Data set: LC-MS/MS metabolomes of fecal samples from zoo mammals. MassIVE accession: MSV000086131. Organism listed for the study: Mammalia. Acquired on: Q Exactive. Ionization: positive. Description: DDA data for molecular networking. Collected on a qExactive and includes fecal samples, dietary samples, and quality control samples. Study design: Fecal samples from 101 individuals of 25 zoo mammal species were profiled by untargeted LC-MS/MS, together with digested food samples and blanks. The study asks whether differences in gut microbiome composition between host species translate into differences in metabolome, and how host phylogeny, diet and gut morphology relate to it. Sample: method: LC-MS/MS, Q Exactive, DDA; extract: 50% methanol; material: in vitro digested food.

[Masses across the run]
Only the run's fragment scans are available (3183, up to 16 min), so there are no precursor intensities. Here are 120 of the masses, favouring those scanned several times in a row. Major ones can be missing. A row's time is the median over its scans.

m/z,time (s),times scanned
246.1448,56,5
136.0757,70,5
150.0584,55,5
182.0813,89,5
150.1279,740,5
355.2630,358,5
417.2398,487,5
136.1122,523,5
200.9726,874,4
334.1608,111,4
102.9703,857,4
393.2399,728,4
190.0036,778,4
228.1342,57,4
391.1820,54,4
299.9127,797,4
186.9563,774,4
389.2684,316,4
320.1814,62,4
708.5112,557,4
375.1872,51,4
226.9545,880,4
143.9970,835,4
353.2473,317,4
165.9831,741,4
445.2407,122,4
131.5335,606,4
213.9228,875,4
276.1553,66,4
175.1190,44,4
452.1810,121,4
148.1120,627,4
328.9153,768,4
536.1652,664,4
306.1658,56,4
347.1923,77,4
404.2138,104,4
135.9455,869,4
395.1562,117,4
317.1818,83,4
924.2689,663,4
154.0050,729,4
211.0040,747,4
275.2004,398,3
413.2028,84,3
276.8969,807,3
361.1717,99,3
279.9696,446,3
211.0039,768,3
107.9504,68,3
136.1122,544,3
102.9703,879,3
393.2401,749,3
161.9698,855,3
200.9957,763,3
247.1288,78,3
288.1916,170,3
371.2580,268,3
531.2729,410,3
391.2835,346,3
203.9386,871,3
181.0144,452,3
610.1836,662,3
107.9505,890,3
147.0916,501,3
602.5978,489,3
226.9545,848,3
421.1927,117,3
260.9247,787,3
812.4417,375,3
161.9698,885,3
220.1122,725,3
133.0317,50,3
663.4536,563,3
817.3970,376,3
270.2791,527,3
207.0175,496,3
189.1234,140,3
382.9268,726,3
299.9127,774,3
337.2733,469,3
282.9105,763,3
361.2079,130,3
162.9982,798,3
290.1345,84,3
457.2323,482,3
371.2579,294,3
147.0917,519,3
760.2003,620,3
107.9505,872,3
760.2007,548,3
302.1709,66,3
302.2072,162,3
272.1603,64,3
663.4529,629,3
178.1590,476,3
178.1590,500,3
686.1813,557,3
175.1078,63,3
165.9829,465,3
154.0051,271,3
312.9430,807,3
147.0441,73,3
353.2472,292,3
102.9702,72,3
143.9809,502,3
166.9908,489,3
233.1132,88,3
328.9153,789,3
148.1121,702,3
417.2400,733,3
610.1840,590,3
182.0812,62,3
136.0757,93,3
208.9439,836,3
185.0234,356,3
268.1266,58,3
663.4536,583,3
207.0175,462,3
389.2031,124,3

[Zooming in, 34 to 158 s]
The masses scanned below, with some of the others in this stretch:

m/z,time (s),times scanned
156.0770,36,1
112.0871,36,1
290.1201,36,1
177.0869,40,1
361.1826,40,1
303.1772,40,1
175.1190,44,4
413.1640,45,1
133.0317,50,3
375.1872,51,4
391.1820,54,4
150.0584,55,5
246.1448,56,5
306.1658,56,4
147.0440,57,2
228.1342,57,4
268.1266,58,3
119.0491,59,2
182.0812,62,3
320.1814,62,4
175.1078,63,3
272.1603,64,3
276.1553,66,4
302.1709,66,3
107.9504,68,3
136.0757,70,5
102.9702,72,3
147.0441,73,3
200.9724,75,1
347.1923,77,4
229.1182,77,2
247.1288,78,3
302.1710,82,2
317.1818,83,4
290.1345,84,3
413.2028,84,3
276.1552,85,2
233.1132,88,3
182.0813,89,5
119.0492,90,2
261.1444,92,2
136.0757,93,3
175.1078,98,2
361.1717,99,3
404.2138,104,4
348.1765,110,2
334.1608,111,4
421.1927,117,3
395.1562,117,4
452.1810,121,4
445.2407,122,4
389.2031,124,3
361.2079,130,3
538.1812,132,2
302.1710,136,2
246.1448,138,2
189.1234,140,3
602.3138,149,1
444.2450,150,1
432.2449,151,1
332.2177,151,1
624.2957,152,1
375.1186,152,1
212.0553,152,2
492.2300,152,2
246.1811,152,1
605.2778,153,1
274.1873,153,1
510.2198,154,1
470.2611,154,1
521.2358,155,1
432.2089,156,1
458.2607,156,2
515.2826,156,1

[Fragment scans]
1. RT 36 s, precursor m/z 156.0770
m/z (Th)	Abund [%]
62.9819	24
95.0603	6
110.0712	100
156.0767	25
[M+H]+ of C6H9N3O2, probably histidine, NC(Cc1c[nH]cn1)C(=O)O. Confidence 0.89. Class: Carboxylic acids and derivatives.
Structure candidates for C6H9N3O2 [M+H]+, most likely first: histidine, NC(Cc1c[nH]cn1)C(=O)O, p=0.89; none of these, p=0.11
Peak formulas, by exact mass: 156.0767 C6H10N3O2+ precursor; 110.0712 C5H8N3+ histidine immonium; 95.0603 C5H7N2+ loss of CH3NO2

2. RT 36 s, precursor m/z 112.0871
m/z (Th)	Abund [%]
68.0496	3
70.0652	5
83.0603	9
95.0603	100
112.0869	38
Ion formula C5H10N3+; adduct and structure open. Confidence 1.00. Class: Organonitrogen compounds.
Peak formulas, by exact mass: 112.0869 C5H10N3+ precursor; 95.0603 C5H7N2+ loss of NH3; 83.0603 C4H7N2+ loss of CH3N; 70.0652 C4H8N+ loss of CH2N2

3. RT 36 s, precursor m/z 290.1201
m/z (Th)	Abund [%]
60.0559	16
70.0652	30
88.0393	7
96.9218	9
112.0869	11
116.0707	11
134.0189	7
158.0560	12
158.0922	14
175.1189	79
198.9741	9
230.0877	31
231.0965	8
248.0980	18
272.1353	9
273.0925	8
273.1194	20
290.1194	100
Low-mass fragments fit 116.0707 C5H10NO2+, 88.0393 C3H6NO2+, 70.0652 C4H8N+.

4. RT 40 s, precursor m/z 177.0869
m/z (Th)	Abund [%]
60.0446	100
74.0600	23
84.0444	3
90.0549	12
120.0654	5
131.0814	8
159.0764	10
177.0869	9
Ion formula C6H13N2O4+; adduct and structure open. Confidence 1.00. Class: Carboxylic acids and derivatives.
Peak formulas, by exact mass: 177.0869 C6H13N2O4+ precursor; 159.0764 C6H11N2O3+ loss of H2O; 131.0814 C5H11N2O2+ loss of CH2O2; 120.0654 C4H10NO3+ loss of C2H3NO; 90.0549 C3H8NO2+ loss of C3H5NO2; 74.0600 C3H8NO+; 60.0446 C2H6NO+

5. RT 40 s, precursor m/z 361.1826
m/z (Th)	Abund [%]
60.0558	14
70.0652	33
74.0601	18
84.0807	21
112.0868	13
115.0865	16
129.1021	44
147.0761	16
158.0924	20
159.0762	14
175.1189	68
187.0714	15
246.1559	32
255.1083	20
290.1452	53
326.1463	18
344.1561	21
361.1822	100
Ion C13H25N6O6+, likely [M+H]+ of C13H24N6O6; structure open. Confidence 0.97.
Peak formulas, by exact mass: 361.1822 C13H25N6O6+ precursor; 344.1561 C13H22N5O6+ loss of NH3; 326.1463 C13H20N5O5+ loss of H2O + NH3; 290.1452 C10H20N5O5+ loss of C3H5NO; 255.1083 C10H15N4O4+; 246.1559 C9H20N5O3+; 187.0714 C7H11N2O4+; 175.1189 C6H15N4O2+; 159.0762 C6H11N2O3+; 158.0924 C6H12N3O2+; 147.0761 C5H11N2O3+; 129.1021 C6H13N2O+; 115.0865 C5H11N2O+; 112.0868 C5H10N3+; 84.0807 C5H10N+; 74.0601 C3H8NO+; 70.0652 C4H8N+

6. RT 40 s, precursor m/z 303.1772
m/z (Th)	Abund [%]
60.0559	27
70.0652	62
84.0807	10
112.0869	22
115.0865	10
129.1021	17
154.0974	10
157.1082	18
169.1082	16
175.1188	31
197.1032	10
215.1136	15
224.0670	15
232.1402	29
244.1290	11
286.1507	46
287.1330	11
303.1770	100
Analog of Arg-gly-asp (N=C(N)NCCCC(N)C(=O)NCC(=O)NC(CC(=O)O)C(=O)O); mass difference -43.9898, -CO2. Likely C11H22N6O4, observed as [M+H]+. The scaffold is a hypothesis.
Peak formulas, by exact mass: 303.1770 C11H23N6O4+ precursor; 286.1507 C11H20N5O4+ loss of NH3; 244.1290 C10H18N3O4+ loss of CH5N3; 232.1402 C8H18N5O3+ loss of C3H5NO; 215.1136 C8H15N4O3+ loss of C3H8N2O; 197.1032 C8H13N4O2+; 169.1082 C7H13N4O+; 157.1082 C6H13N4O+; 154.0974 C7H12N3O+; 115.0865 C5H11N2O+; 112.0869 C5H10N3+; 70.0652 C4H8N+

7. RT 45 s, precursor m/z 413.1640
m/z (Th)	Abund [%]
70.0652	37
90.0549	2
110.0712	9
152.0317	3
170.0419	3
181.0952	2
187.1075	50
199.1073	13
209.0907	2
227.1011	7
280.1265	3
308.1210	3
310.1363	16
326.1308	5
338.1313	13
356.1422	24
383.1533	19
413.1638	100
Ion formula probably C15H26N4NaO8+. Confidence 0.68.
Structure candidates for C15H26N4O8 [M+Na]+, most likely first: CC(C)C(NC(=O)C(N)CO)C(=O)NC(CCC(=O)O)C(=O)NCC(=O)O (in silico), p=0.13; none of these, p=0.87
Peak formulas, by exact mass: 413.1638 C15H26N4NaO8+ precursor; 383.1533 C14H24N4NaO7+ loss of CH2O; 356.1422 C13H23N3NaO7+ loss of C2H3NO; 338.1313 C13H21N3NaO6+ loss of C2H5NO2; 310.1363 C12H21N3NaO5+; 308.1210 C12H19N3NaO5+; 280.1265 C11H19N3NaO4+; 227.1011 C8H16N2NaO4+; 199.1073 C9H15N2O3+; 187.1075 C8H15N2O3+; 181.0952 C7H14N2NaO2+; 170.0419 C5H9NNaO4+; 152.0317 C5H7NNaO3+; 110.0712 C5H8N3+; 90.0549 C3H8NO2+; 70.0652 C4H8N+

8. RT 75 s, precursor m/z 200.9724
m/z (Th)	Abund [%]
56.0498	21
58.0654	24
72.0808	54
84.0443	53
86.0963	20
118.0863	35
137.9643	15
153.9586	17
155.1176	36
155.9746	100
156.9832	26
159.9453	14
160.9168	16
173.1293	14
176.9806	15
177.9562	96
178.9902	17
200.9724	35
Likely inorganic or metal-containing ion. This scan alone may not settle the call. Confidence 0.78.

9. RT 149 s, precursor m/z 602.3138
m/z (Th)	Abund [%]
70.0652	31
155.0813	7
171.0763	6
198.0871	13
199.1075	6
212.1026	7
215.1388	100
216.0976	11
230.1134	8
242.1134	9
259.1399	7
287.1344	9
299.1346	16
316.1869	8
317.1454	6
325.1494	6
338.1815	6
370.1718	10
Ion C25H44N7O10+, likely [M+H]+ of C25H43N7O10; structure open. Confidence 0.93.
Peak formulas, by exact mass: 370.1718 C15H24N5O6+; 325.1494 C13H25O9+; 317.1454 C12H21N4O6+; 299.1346 C12H19N4O5+; 259.1399 C10H19N4O4+; 242.1134 C10H16N3O4+; 230.1134 C9H16N3O4+; 216.0976 C8H14N3O4+; 215.1388 C10H19N2O3+; 212.1026 C9H14N3O3+; 199.1075 C9H15N2O3+; 198.0871 C8H12N3O3+; 171.0763 C7H11N2O3+; 155.0813 C7H11N2O2+; 70.0652 C4H8N+

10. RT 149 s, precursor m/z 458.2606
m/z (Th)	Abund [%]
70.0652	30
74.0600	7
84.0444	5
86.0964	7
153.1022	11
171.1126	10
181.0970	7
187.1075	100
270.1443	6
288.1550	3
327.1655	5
Ion C20H36N5O7+, likely [M+H]+ of C20H35N5O7; structure open. Confidence 0.99. Class: Polypeptides.
Peak formulas, by exact mass: 327.1655 C14H23N4O5+; 270.1443 C12H20N3O4+; 187.1075 C8H15N2O3+; 181.0970 C9H13N2O2+; 171.1126 C8H15N2O2+; 153.1022 C8H13N2O+; 86.0964 C5H12N+; 84.0444 C4H6NO+; 74.0600 C3H8NO+; 70.0652 C4H8N+

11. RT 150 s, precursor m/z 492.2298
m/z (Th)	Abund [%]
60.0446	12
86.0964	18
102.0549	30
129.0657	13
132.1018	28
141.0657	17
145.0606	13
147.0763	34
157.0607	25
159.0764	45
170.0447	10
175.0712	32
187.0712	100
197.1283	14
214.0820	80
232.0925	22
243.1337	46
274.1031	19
Ion C19H34N5O10+, likely [M+H]+ of C19H33N5O10; structure open. Confidence 0.98. Class: Polypeptides.
Structure candidates for C19H33N5O10 [M+H]+, most likely first: CC(C)CC(NC(=O)C(CCC(=O)O)NC(=O)CNC(=O)C(CO)NC(=O)C(N)CO)C(=O)O (in silico), p=0.12; none of these, p=0.88
Peak formulas, by exact mass: 274.1031 C10H16N3O6+; 243.1337 C11H19N2O4+; 232.0925 C8H14N3O5+; 214.0820 C8H12N3O4+; 197.1283 C10H17N2O2+; 187.0712 C7H11N2O4+; 175.0712 C6H11N2O4+; 170.0447 C7H8NO4+; 159.0764 C6H11N2O3+; 157.0607 C6H9N2O3+; 147.0763 C5H11N2O3+; 145.0606 C5H9N2O3+; 141.0657 C6H9N2O2+; 132.1018 C6H14NO2+; 129.0657 C5H9N2O2+; 102.0549 C4H8NO2+; 86.0964 C5H12N+; 60.0446 C2H6NO+

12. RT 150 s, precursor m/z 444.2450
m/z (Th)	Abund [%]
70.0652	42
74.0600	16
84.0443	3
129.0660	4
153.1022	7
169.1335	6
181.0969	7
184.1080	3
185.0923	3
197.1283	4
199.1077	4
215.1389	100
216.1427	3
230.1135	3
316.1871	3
Ion C19H34N5O7+, likely [M+H]+ of C19H33N5O7; structure open. Confidence 0.99. Class: Carboxylic acids and derivatives.
Structure candidates for C19H33N5O7 [M+H]+, most likely first: CC(NC(=O)CN)C(=O)NC(C(=O)N1CCCC1C(=O)NC(C(=O)O)C(C)C)C(C)O (in silico), p=0.13; CC(C)C(NC(=O)C1CCCN1C(=O)C(NC(=O)C(N)CCC(N)=O)C(C)O)C(=O)O (in silico), p=0.03; none of these, p=0.84
Peak formulas, by exact mass: 215.1389 C10H19N2O3+; 199.1077 C9H15N2O3+; 181.0969 C9H13N2O2+; 169.1335 C9H17N2O+; 153.1022 C8H13N2O+; 129.0660 C5H9N2O2+; 74.0600 C3H8NO+; 70.0652 C4H8N+

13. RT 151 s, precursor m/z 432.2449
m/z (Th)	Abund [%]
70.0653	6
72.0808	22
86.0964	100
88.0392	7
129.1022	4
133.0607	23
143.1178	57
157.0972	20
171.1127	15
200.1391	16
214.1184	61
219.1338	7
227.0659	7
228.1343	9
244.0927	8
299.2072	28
Ion C18H34N5O7+, likely [M+H]+ of C18H33N5O7; structure open. Confidence 0.99. Class: Polypeptides.
Peak formulas, by exact mass: 299.2072 C14H27N4O3+; 244.0927 C9H14N3O5+; 228.1343 C10H18N3O3+; 227.0659 C9H11N2O5+; 219.1338 C9H19N2O4+; 214.1184 C9H16N3O3+; 200.1391 C9H18N3O2+; 171.1127 C8H15N2O2+; 157.0972 C7H13N2O2+; 143.1178 C7H15N2O+; 133.0607 C4H9N2O3+; 88.0392 C3H6NO2+; 86.0964 C5H12N+; 72.0808 C4H10N+; 70.0653 C4H8N+

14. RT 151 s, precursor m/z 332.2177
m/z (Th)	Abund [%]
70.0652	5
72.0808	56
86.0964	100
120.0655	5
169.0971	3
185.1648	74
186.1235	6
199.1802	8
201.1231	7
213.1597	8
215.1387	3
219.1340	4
Ion C15H30N3O5+, likely [M+H]+ of C15H29N3O5; structure open. Confidence 0.99.
Structure candidates for C15H29N3O5 [M+H]+, most likely first: Leu-Val-Thr, CC(C)CC(N)C(=O)NC(C(=O)NC(C(=O)O)C(C)O)C(C)C, p=0.09; Ile-Val-Thr, CCC(C)C(N)C(=O)NC(C(=O)NC(C(=O)O)C(C)O)C(C)C, p=0.03; none of these, p=0.88
Peak formulas, by exact mass: 219.1340 C9H19N2O4+; 213.1597 C11H21N2O2+; 201.1231 C9H17N2O3+; 199.1802 C11H23N2O+; 186.1235 C8H16N3O2+; 185.1648 C10H21N2O+; 120.0655 C4H10NO3+; 86.0964 C5H12N+; 72.0808 C4H10N+; 70.0652 C4H8N+

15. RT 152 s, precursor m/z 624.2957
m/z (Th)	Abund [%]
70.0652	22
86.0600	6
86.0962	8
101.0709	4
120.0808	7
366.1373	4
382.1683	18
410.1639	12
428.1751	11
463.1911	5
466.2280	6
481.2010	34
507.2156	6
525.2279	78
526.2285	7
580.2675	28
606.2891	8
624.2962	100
Comes out with scan 9, and together they fit one molecule, C25H43N7O10, as [M+H]+ there and [M+Na]+ here. That would make the ion C25H43N7NaO10+.
Peak formulas, by exact mass: 624.2962 C25H43N7NaO10+ precursor; 525.2279 C20H34N6NaO9+ loss of C5H9NO; 481.2010 C18H30N6NaO8+; 463.1911 C18H28N6NaO7+; 428.1751 C15H27N5NaO8+; 120.0808 C8H10N+; 101.0709 C4H9N2O+; 86.0962 C5H12N+; 86.0600 C4H8NO+; 70.0652 C4H8N+

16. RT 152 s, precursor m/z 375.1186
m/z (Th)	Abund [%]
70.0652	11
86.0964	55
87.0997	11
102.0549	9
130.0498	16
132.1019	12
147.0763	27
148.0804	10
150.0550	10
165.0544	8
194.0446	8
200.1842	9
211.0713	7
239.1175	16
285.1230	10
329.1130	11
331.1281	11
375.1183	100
Ion formula probably C18H19N2O7+. This ion alone may not settle the call. Confidence 0.58.
Peak formulas, by exact mass: 375.1183 C18H19N2O7+ precursor; 331.1281 C17H19N2O5+ loss of CO2; 329.1130 C17H17N2O5+ loss of CH2O2; 285.1230 C16H17N2O3+ loss of C2H2O4; 239.1175 C15H15N2O+; 211.0713 C9H11N2O4+; 194.0446 C9H8NO4+; 165.0544 C9H9O3+; 150.0550 C8H8NO2+; 147.0763 C5H11N2O3+; 130.0498 C5H8NO3+; 102.0549 C4H8NO2+; 86.0964 C5H12N+; 70.0652 C4H8N+

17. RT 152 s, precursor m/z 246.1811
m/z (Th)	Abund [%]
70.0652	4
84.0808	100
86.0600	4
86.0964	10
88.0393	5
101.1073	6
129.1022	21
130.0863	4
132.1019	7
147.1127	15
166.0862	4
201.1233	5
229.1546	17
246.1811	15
Ion C11H24N3O3+, likely [M+H]+ of C11H23N3O3; structure open. Confidence 0.96. Class: Carboxylic acids and derivatives.
Peak formulas, by exact mass: 246.1811 C11H24N3O3+ precursor; 229.1546 C11H21N2O3+ loss of NH3; 201.1233 C9H17N2O3+ loss of C2H7N; 147.1127 C6H15N2O2+ loss of C5H9NO; 132.1019 C6H14NO2+; 129.1022 C6H13N2O+; 101.1073 C5H13N2+; 88.0393 C3H6NO2+; 86.0964 C5H12N+; 86.0600 C4H8NO+; 84.0808 C5H10N+; 70.0652 C4H8N+

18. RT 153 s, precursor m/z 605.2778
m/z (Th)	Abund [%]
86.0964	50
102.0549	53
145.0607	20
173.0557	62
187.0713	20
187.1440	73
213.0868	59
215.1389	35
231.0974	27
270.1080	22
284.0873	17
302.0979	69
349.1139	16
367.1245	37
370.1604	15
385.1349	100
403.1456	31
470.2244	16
Ion C24H41N6O12+, likely [M+H]+ of C24H40N6O12; structure open. Confidence 0.98. Class: Polypeptides.
Peak formulas, by exact mass: 403.1456 C15H23N4O9+; 370.1604 C16H24N3O7+; 367.1245 C15H19N4O7+; 302.0979 C11H16N3O7+; 284.0873 C11H14N3O6+; 270.1080 C11H16N3O5+; 231.0974 C9H15N2O5+; 215.1389 C10H19N2O3+; 213.0868 C9H13N2O4+; 187.1440 C9H19N2O2+; 187.0713 C7H11N2O4+; 173.0557 C6H9N2O4+; 145.0607 C5H9N2O3+; 102.0549 C4H8NO2+; 86.0964 C5H12N+

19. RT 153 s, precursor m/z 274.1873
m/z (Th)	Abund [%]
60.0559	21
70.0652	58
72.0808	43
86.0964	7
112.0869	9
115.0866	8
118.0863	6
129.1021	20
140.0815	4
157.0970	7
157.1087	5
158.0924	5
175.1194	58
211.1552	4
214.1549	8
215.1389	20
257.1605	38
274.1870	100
Ion C11H24N5O3+, likely [M+H]+ of C11H23N5O3; structure open. Confidence 0.96. Class: Carboxylic acids and derivatives.
Peak formulas, by exact mass: 274.1870 C11H24N5O3+ precursor; 257.1605 C11H21N4O3+ loss of NH3; 215.1389 C10H19N2O3+ loss of CH5N3; 214.1549 C10H20N3O2+ loss of CH4N2O; 211.1552 C10H19N4O+ loss of CH5NO2; 175.1194 C6H15N4O2+ loss of C5H9NO; 158.0924 C6H12N3O2+; 157.1087 C6H13N4O+; 157.0970 C7H13N2O2+; 140.0815 C6H10N3O+; 129.1021 C6H13N2O+; 118.0863 C5H12NO2+; 115.0866 C5H11N2O+; 112.0869 C5H10N3+; 86.0964 C5H12N+; 72.0808 C4H10N+; 70.0652 C4H8N+

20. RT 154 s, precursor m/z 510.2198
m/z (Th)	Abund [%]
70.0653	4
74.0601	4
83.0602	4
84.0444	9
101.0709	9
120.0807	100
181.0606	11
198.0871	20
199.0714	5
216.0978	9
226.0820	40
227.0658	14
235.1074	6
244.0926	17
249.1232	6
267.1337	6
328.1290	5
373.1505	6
Ion C22H32N5O9+, likely [M+H]+ of C22H31N5O9; structure open. Confidence 0.99. Class: Polypeptides.
Structure candidates for C22H31N5O9 [M+H]+, most likely first: CC(O)C(NC(=O)C(Cc1ccccc1)NC(=O)C(CC(=O)O)NC(=O)C(N)CCC(N)=O)C(=O)O (in silico), p=0.19; none of these, p=0.81
Peak formulas, by exact mass: 373.1505 C18H21N4O5+; 328.1290 C17H18N3O4+; 267.1337 C13H19N2O4+; 249.1232 C13H17N2O3+; 244.0926 C9H14N3O5+; 235.1074 C12H15N2O3+; 227.0658 C9H11N2O5+; 226.0820 C9H12N3O4+; 216.0978 C8H14N3O4+; 199.0714 C8H11N2O4+; 198.0871 C8H12N3O3+; 181.0606 C8H9N2O3+; 120.0807 C8H10N+; 101.0709 C4H9N2O+; 84.0444 C4H6NO+; 83.0602 C4H7N2+; 74.0601 C3H8NO+; 70.0653 C4H8N+

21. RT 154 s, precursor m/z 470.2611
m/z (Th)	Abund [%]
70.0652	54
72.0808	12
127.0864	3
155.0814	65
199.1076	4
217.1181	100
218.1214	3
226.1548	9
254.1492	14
Ion formula C21H36N5O7+; adduct and structure open. Confidence 0.97. Class: Polypeptides.
Peak formulas, by exact mass: 254.1492 C12H20N3O3+; 226.1548 C11H20N3O2+; 217.1181 C9H17N2O4+; 155.0814 C7H11N2O2+; 72.0808 C4H10N+; 70.0652 C4H8N+

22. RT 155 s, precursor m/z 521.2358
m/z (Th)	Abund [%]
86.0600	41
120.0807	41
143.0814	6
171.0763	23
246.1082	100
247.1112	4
Ion formula C23H33N6O8+; adduct and structure open. Confidence 0.99. Class: Carboxylic acids and derivatives.
Peak formulas, by exact mass: 246.1082 C9H16N3O5+; 171.0763 C7H11N2O3+; 143.0814 C6H11N2O2+; 120.0807 C8H10N+; 86.0600 C4H8NO+

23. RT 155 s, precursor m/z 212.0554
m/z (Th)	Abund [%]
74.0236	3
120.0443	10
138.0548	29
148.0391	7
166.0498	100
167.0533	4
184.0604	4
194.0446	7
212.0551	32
Ion C9H10NO5+, likely [M+H]+ of C9H9NO5; structure open. Confidence 0.86. Class: Carboxylic acids and derivatives.
Peak formulas, by exact mass: 212.0551 C9H10NO5+ precursor; 194.0446 C9H8NO4+ loss of H2O; 166.0498 C8H8NO3+ loss of CH2O2; 148.0391 C8H6NO2+ loss of CH2O2 + H2O; 138.0548 C7H8NO2+ loss of C2H2O3; 120.0443 C7H6NO+ loss of C2H4O4

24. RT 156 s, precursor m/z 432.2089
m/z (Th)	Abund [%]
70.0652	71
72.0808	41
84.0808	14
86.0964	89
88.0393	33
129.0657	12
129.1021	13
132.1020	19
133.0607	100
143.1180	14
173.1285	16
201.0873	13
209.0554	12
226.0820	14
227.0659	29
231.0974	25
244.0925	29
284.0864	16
Ion C17H30N5O8+, likely [M+H]+ of C17H29N5O8; structure open. Confidence 0.98.
Structure candidates for C17H29N5O8 [M+H]+, most likely first: CC(C)CC(NC(=O)CNC(=O)C(CCC(N)=O)NC(=O)C(N)CC(=O)O)C(=O)O (in silico), p=0.07; CCC(C)C(NC(=O)CNC(=O)C(CCC(N)=O)NC(=O)C(N)CC(=O)O)C(=O)O (in silico), p=0.04; none of these, p=0.89
Peak formulas, by exact mass: 244.0925 C9H14N3O5+; 231.0974 C9H15N2O5+; 227.0659 C9H11N2O5+; 226.0820 C9H12N3O4+; 209.0554 C9H9N2O4+; 201.0873 C8H13N2O4+; 173.1285 C8H17N2O2+; 143.1180 C7H15N2O+; 133.0607 C4H9N2O3+; 132.1020 C6H14NO2+; 129.1021 C6H13N2O+; 129.0657 C5H9N2O2+; 88.0393 C3H6NO2+; 86.0964 C5H12N+; 84.0808 C5H10N+; 72.0808 C4H10N+; 70.0652 C4H8N+

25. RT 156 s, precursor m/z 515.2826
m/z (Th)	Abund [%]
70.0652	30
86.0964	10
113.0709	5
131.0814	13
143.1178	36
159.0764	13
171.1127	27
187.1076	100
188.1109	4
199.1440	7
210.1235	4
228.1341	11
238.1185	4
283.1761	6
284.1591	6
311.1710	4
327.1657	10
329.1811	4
Ion C22H39N6O8+, likely [M+H]+ of C22H38N6O8; structure open. Confidence 0.96. Class: Polypeptides.
Peak formulas, by exact mass: 327.1657 C14H23N4O5+; 283.1761 C13H23N4O3+; 228.1341 C10H18N3O3+; 199.1440 C10H19N2O2+; 187.1076 C8H15N2O3+; 171.1127 C8H15N2O2+; 159.0764 C6H11N2O3+; 143.1178 C7H15N2O+; 131.0814 C5H11N2O2+; 113.0709 C5H9N2O+; 86.0964 C5H12N+; 70.0652 C4H8N+

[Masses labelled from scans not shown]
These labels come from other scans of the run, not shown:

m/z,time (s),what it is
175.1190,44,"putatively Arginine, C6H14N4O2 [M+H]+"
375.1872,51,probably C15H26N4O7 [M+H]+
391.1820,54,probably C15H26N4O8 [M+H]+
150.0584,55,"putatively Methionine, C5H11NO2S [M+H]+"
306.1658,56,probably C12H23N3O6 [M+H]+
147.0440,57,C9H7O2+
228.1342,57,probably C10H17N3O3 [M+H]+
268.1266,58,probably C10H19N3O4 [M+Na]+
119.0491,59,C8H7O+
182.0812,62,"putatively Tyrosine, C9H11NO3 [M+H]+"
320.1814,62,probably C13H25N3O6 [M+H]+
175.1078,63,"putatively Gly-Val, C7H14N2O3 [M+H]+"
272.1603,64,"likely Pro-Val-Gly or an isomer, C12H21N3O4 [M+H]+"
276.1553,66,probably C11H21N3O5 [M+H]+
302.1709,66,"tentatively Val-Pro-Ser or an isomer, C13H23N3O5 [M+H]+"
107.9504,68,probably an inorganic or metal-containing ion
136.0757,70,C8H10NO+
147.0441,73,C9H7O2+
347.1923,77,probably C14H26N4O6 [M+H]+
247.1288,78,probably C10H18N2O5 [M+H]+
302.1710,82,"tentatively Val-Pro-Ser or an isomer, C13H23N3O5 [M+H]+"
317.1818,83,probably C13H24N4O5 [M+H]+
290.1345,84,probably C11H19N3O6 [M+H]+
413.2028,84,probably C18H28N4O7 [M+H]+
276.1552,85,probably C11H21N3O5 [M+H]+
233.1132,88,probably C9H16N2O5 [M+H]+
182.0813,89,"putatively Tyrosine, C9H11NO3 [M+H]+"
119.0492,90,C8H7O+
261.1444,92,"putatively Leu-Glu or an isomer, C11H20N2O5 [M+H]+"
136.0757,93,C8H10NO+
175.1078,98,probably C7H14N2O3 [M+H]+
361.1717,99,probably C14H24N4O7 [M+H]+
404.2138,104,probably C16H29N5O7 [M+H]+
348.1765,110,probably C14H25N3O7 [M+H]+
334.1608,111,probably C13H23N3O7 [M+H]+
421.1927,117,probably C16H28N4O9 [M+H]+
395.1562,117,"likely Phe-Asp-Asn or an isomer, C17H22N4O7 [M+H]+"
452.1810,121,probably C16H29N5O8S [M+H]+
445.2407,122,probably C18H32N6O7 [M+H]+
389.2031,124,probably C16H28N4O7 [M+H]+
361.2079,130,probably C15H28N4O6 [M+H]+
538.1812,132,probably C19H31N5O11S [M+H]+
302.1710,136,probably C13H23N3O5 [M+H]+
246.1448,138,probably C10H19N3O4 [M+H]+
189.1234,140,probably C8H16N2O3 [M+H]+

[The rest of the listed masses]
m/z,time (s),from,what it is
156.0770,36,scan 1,"likely histidine, C6H9N3O2 [M+H]+"
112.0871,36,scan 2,C5H10N3+
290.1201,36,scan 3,not assigned
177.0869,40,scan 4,C6H13N2O4+
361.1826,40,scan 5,probably C13H24N6O6 [M+H]+
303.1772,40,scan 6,probably C11H22N6O4 [M+H]+
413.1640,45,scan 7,tentatively C15H26N4NaO8+
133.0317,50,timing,probably [M+H-NH3]+ of the molecule that gives 150.0584 (putatively Methionine)
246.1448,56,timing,probably [M+H]+ of the molecule that gives 268.1266 (C10H19N3O4)
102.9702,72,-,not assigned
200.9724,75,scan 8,probably an inorganic or metal-containing ion
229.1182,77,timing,probably [M+H-H2O]+ of the molecule that gives 247.1288 (C10H18N2O5)
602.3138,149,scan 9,probably C25H43N7O10 [M+H]+
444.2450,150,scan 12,probably C19H33N5O7 [M+H]+
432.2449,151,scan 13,probably C18H33N5O7 [M+H]+
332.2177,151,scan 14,probably C15H29N3O5 [M+H]+
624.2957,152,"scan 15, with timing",probably [M+Na]+ of the molecule that gives 602.3138 (C25H43N7O10)
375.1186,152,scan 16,tentatively C18H19N2O7+
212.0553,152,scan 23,probably C9H9NO5 [M+H]+
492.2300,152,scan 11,probably C19H33N5O10 [M+H]+
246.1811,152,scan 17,probably C11H23N3O3 [M+H]+
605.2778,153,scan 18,probably C24H40N6O12 [M+H]+
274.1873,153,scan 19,probably C11H23N5O3 [M+H]+
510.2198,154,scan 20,probably C22H31N5O9 [M+H]+
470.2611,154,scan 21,C21H36N5O7+
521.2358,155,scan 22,C23H33N6O8+
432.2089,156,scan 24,probably C17H29N5O8 [M+H]+
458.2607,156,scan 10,probably C20H35N5O7 [M+H]+
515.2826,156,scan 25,probably C22H38N6O8 [M+H]+

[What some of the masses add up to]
- At 55 s, 2 masses probably come from one molecule, putatively Methionine (C5H11NO2S): 150.0584 [M+H]+ and 133.0317 [M+H-NH3]+.
- At 58 s, 2 masses probably come from one molecule, C10H19N3O4: 268.1266 [M+Na]+ and 246.1448 [M+H]+.
- At 78 s, 2 masses probably come from one molecule, C10H18N2O5: 247.1288 [M+H]+ and 229.1182 [M+H-H2O]+.
- At 149 s, 2 masses probably come from one molecule, C25H43N7O10: 602.3138 [M+H]+ and 624.2957 [M+Na]+.